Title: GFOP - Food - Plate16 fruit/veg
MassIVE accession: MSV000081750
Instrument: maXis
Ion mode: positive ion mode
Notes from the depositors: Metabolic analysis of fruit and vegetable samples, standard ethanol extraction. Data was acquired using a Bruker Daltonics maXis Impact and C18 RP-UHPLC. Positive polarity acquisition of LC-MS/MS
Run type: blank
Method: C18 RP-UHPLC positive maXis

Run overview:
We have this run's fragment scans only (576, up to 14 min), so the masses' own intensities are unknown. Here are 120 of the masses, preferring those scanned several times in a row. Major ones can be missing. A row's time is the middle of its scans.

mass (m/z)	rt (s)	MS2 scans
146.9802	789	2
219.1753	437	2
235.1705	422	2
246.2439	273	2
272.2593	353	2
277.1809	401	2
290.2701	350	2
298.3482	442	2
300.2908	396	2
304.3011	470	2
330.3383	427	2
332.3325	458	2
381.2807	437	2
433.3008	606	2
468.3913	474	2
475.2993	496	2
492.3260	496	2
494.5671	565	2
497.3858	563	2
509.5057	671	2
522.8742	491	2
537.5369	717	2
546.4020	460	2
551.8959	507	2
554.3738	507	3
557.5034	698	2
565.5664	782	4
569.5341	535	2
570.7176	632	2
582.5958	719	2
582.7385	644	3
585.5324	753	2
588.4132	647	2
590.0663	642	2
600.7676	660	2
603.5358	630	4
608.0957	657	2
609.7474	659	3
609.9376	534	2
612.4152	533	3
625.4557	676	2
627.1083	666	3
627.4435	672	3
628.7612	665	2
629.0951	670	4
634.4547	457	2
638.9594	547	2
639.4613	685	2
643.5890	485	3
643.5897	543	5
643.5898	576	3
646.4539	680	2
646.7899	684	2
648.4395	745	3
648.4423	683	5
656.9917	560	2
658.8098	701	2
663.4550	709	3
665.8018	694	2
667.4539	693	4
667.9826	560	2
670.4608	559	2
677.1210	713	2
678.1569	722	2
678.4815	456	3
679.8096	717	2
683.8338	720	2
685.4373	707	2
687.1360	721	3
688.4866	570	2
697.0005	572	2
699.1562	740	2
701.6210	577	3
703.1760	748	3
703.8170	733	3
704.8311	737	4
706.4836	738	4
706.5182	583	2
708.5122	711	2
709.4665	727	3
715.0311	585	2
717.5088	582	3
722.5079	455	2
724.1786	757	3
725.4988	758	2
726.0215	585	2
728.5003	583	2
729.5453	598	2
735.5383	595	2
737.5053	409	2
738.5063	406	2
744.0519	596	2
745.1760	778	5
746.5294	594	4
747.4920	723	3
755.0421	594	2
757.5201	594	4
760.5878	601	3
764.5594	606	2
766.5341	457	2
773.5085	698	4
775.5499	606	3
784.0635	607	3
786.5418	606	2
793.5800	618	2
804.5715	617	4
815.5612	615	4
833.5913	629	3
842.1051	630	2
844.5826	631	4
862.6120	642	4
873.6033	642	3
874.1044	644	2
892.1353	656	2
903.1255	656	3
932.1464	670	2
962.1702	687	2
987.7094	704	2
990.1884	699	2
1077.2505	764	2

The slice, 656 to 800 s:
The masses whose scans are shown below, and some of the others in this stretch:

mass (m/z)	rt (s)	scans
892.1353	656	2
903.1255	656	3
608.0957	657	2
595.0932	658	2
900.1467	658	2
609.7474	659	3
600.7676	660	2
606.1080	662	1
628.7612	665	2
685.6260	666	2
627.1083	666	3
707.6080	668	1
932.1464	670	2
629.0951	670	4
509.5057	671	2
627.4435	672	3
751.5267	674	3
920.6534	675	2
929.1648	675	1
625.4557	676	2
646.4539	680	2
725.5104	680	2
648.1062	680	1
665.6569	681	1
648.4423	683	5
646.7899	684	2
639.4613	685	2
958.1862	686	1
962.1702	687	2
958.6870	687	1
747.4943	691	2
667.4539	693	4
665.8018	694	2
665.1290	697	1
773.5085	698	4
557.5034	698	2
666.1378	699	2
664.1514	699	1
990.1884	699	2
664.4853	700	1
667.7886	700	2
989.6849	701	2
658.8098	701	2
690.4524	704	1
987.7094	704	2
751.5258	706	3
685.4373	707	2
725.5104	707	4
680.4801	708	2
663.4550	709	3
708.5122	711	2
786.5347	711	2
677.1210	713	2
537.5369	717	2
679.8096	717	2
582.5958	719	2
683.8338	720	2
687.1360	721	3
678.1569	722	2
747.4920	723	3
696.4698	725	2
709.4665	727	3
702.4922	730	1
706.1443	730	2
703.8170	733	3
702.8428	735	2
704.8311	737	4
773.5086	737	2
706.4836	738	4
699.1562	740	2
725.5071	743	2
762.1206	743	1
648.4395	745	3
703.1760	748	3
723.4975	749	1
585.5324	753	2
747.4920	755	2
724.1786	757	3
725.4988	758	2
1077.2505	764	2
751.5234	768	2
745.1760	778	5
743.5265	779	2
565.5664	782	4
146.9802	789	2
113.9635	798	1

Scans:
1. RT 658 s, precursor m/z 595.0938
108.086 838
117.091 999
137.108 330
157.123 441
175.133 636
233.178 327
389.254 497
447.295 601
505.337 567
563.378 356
Fragments with one fitting formula: 137.108 C8H13N2+, 117.091 C6H13O2+.

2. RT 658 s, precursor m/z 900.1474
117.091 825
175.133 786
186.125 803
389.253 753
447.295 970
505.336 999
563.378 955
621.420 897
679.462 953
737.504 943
Fragments with one fitting formula: 117.091 C6H13O2+.

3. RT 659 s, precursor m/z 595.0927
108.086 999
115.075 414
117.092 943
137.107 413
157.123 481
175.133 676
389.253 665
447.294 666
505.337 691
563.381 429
Fragments with one fitting formula: 157.123 C9H17O2+, 137.107 C8H13N2+, 117.092 C6H13O2+.

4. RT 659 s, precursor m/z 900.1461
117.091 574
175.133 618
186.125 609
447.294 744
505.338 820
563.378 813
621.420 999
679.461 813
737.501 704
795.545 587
Fragments with one fitting formula: 117.091 C6H13O2+.

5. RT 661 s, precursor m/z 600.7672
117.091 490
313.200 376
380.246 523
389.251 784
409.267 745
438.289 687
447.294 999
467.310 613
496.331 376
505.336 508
Fragments with one fitting formula: 117.091 C6H13O2+.

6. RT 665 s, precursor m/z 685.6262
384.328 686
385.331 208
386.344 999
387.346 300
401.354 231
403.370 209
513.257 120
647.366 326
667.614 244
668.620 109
Mass differences fit H2O to 667.614.

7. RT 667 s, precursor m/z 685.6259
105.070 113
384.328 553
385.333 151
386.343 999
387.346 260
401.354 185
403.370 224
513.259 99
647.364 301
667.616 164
Best ion formula, uncertain: C44H81N2O3+.
Peak assignments: 667.616 C44H79N2O2+ (loss of H2O); 403.370 C26H47N2O+; 401.354 C26H45N2O+; 386.343 C26H44NO+; 105.070 C8H9+
Structure candidates for C44H80N2O3 [M+H]+, most likely first: CCCCCCCCCCCCCCCCCC(=O)NCc1cccc(CNC(=O)CCCCCCCCCCC(O)CCCCCC)c1 (0.26); none of these (0.74)

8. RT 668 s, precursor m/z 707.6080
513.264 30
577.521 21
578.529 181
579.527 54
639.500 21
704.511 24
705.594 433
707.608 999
Tentative formulas, best first: C46H79N2O3+ 0.13.

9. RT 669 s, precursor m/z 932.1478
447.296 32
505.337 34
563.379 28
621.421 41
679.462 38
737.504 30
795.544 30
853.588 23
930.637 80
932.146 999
No confident match or formula.

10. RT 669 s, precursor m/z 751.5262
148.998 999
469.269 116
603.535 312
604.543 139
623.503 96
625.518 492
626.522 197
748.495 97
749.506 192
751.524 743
C41H77NaO8P+; most likely C41H77O8P as [M+Na]+. No structure assigned. Likely class: Glycerophospholipids.
Peak assignments: 751.524 precursor; 148.998 C2H7NaO4P+

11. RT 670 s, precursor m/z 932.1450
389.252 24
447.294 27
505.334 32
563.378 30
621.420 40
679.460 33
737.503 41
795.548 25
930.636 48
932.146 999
Unassigned.

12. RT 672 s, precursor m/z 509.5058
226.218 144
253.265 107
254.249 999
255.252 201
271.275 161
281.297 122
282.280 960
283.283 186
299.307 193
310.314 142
Tentatively N-[2-(tetradecanoylamino)ethyl]hexadecanamide, CCCCCCCCCCCCCCCC(=O)NCCNC(=O)CCCCCCCCCCCCC or a related isomer (C32H64N2O2, [M+H]+).
Peak assignments: 282.280 C18H36NO+; 271.275 C16H35N2O+; 254.249 C16H32NO+; 253.265 C16H33N2+

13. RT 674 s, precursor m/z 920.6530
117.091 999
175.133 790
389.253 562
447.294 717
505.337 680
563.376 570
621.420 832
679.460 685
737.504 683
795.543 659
Fragments with one fitting formula: 117.091 C6H13O2+.

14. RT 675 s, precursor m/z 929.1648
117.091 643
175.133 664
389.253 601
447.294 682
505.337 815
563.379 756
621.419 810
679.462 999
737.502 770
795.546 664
No annotation.

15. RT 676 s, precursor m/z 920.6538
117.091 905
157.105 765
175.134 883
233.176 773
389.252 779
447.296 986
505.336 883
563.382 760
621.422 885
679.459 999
Fragments with one fitting formula: 117.091 C6H13O2+.

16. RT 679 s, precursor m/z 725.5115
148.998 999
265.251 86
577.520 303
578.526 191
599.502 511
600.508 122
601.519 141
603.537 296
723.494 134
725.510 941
Composition C39H75NaO8P+; not identified further.

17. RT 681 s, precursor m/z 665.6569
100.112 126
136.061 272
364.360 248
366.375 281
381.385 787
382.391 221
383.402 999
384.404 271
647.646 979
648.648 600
Mass differences fit H2O to 647.646. Fragments with one fitting formula: 100.112 C6H14N+.

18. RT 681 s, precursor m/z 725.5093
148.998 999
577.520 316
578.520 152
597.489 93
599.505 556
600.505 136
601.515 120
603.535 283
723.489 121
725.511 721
C39H75NaO8P+; most likely C39H75O8P as [M+Na]+. No structure assigned. Likely class: Glycerophospholipids.
Peak assignments: 725.511 precursor; 603.535 C37H72NaO4+; 601.515 C37H70NaO4+; 577.520 C37H69O4+; 148.998 C2H7NaO4P+

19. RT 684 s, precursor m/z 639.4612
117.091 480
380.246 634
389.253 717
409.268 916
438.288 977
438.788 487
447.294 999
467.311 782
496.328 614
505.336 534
Fragments with one fitting formula: 117.091 C6H13O2+.

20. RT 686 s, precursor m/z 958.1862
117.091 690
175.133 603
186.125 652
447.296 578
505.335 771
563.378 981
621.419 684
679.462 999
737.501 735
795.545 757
Fragments with one fitting formula: 117.091 C6H13O2+.

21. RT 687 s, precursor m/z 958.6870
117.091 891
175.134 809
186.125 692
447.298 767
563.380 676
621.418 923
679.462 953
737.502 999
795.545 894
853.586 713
Fragments with one fitting formula: 117.091 C6H13O2+.

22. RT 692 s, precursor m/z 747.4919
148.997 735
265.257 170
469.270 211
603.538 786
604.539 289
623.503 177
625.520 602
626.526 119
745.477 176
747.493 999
Best ion formula, uncertain: C41H73NaO8P+. This ion alone may not settle the call.

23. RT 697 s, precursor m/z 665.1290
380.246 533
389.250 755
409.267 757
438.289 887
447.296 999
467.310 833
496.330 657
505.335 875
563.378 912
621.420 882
No annotation.

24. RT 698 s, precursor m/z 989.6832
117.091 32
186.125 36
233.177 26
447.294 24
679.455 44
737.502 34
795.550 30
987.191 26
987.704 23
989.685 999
No annotation.

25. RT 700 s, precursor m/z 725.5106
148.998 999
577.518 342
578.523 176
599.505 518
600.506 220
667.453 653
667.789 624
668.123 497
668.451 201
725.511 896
Composition C39H75NaO8P+; not identified further.

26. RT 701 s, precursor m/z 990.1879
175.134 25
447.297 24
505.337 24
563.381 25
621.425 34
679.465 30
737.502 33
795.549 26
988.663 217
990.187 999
No confident match or formula.

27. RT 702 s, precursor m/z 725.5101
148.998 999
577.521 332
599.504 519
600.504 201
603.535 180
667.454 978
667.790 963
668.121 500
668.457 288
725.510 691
C39H75NaO8P+; most likely C39H75O8P as [M+Na]+. No structure assigned.

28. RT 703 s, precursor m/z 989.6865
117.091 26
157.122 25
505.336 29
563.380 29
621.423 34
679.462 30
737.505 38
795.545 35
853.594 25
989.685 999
Fragments with one fitting formula: 117.091 C6H13O2+.

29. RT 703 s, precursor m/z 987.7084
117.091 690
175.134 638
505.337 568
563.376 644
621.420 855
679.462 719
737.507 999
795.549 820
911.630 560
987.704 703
No annotation.

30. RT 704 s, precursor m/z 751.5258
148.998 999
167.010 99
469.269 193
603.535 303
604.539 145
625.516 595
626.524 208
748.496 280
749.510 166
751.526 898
C41H77NaO8P+; most likely C41H77O8P as [M+Na]+. No structure assigned.
Peak assignments: 751.526 precursor; 626.524 C39H71NaO4+•; 148.998 C2H7NaO4P+

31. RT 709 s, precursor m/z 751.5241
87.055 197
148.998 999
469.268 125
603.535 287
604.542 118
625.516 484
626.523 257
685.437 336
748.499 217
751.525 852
C41H77NaO8P+; most likely C41H77O8P as [M+Na]+. No structure assigned.
Peak assignments: 751.525 precursor; 626.523 C39H71NaO4+•; 148.998 C2H7NaO4P+

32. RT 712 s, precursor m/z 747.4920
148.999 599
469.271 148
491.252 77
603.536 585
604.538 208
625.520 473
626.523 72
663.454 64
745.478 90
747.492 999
Best ion formula, uncertain: C41H73NaO8P+. This ion alone may not settle the call.

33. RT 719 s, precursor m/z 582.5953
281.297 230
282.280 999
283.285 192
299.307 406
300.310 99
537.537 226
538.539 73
Likely N-[2-(hexadecanoylamino)ethyl]octadecanamide, CCCCCCCCCCCCCCCCCC(=O)NCCNC(=O)CCCCCCCCCCCCCCC or a close isomer (C36H72N2O2, [M+NH4]+).
Peak assignments: 537.537 C34H69N2O2+ (loss of C2H7N); 299.307 C18H39N2O+; 282.280 C18H36NO+

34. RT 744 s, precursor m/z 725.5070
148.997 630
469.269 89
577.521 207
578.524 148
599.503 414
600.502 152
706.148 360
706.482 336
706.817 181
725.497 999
C39H75NaO8P+; most likely C39H75O8P as [M+Na]+. No structure assigned.
Peak assignments: 599.503 C37H68NaO4+; 577.521 C37H69O4+; 469.269 C23H43NaO6P+; 148.997 C2H7NaO4P+
Structure candidates for C39H75O8P [M+Na]+, most likely first: 1-palmitoyl-2-oleoyl-glycero-3-phosphoethanol, CCCCCCCCC=CCCCCCCCC(=O)OC(COC(=O)CCCCCCCCCCCCCCC)COP(=O)(O)OCC (0.17); CCCCCCCCC=CCCCCCCCC(=O)OCC(COP(=O)(O)OCC)OC(=O)CCCCCCCCCCCCCCC (0.06); none of these (0.77)

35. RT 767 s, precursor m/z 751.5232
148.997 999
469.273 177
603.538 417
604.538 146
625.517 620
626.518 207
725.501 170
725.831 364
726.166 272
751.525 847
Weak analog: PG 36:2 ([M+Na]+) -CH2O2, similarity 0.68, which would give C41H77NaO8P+.

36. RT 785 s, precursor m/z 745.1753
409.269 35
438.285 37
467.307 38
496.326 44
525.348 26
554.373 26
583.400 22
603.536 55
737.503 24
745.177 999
Not annotated.

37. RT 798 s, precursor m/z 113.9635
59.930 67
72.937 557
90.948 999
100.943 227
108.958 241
Likely inorganic or metal-containing ion.

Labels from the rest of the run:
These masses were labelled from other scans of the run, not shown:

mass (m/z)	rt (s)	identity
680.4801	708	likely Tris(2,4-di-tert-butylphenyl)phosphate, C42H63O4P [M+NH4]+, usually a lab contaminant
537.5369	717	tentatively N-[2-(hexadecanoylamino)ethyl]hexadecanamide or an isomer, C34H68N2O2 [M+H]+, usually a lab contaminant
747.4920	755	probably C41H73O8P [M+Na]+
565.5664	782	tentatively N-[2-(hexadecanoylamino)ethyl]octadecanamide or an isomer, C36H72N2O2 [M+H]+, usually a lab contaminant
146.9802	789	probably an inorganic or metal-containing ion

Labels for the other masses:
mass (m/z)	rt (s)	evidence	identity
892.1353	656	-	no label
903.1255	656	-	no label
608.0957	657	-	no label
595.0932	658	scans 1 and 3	no label
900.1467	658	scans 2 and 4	no label
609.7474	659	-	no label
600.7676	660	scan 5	no label
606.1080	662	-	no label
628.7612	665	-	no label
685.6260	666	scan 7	tentatively C44H81N2O3+
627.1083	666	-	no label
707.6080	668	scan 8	no label
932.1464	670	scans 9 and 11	no label
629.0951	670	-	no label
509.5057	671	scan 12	tentatively N-[2-(tetradecanoylamino)ethyl]hexadecanamide or an isomer, C32H64N2O2 [M+H]+, usually a lab contaminant
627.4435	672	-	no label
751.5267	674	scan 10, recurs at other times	probably C41H77O8P [M+Na]+ (perhaps background, or a peak's tail)
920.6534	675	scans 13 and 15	no label
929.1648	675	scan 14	no label
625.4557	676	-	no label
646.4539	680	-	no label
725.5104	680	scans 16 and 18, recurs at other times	probably C39H75O8P [M+Na]+ (perhaps background, or a peak's tail)
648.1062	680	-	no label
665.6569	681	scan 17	no label
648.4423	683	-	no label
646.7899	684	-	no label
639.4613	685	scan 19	no label
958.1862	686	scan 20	no label
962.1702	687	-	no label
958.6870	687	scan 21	no label
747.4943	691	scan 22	tentatively C41H73NaO8P+
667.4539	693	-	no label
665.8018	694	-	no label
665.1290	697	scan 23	no label
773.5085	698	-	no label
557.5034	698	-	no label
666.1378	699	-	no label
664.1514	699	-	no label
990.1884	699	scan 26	no label
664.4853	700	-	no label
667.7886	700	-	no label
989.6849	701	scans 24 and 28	no label
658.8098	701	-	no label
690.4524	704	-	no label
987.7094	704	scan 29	no label
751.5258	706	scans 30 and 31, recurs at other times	probably C41H77O8P [M+Na]+ (perhaps background, or a peak's tail)
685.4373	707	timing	probably [M+Na]+ of the molecule that gives 680.4801 (likely Tris(2,4-di-tert-butylphenyl)phosphate), usually a lab contaminant
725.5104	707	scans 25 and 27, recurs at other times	probably C39H75O8P [M+Na]+ (perhaps background, or a peak's tail)
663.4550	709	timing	probably [M+H]+ of the molecule that gives 680.4801 (likely Tris(2,4-di-tert-butylphenyl)phosphate), usually a lab contaminant
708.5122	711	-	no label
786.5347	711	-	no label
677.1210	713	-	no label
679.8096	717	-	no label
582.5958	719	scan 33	likely N-[2-(hexadecanoylamino)ethyl]octadecanamide or an isomer, C36H72N2O2 [M+NH4]+, usually a lab contaminant
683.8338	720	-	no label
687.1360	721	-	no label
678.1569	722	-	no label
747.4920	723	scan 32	tentatively C41H73NaO8P+
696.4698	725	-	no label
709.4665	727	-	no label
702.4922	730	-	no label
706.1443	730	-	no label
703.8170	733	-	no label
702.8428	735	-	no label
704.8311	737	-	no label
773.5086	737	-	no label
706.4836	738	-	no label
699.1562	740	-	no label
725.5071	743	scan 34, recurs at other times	probably C39H75O8P [M+Na]+ (perhaps background, or a peak's tail)
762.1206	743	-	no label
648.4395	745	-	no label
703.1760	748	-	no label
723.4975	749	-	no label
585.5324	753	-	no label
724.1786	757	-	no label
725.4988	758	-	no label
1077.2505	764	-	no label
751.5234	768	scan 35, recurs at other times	no label (perhaps background, or a peak's tail)
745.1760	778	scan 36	no label
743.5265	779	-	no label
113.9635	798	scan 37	probably an inorganic or metal-containing ion

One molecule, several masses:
- At 708 s, 3 masses probably come from one molecule, likely Tris(2,4-di-tert-butylphenyl)phosphate (C42H63O4P), usually a lab contaminant: 680.4801 [M+NH4]+, 663.4550 [M+H]+ and 685.4373 [M+Na]+.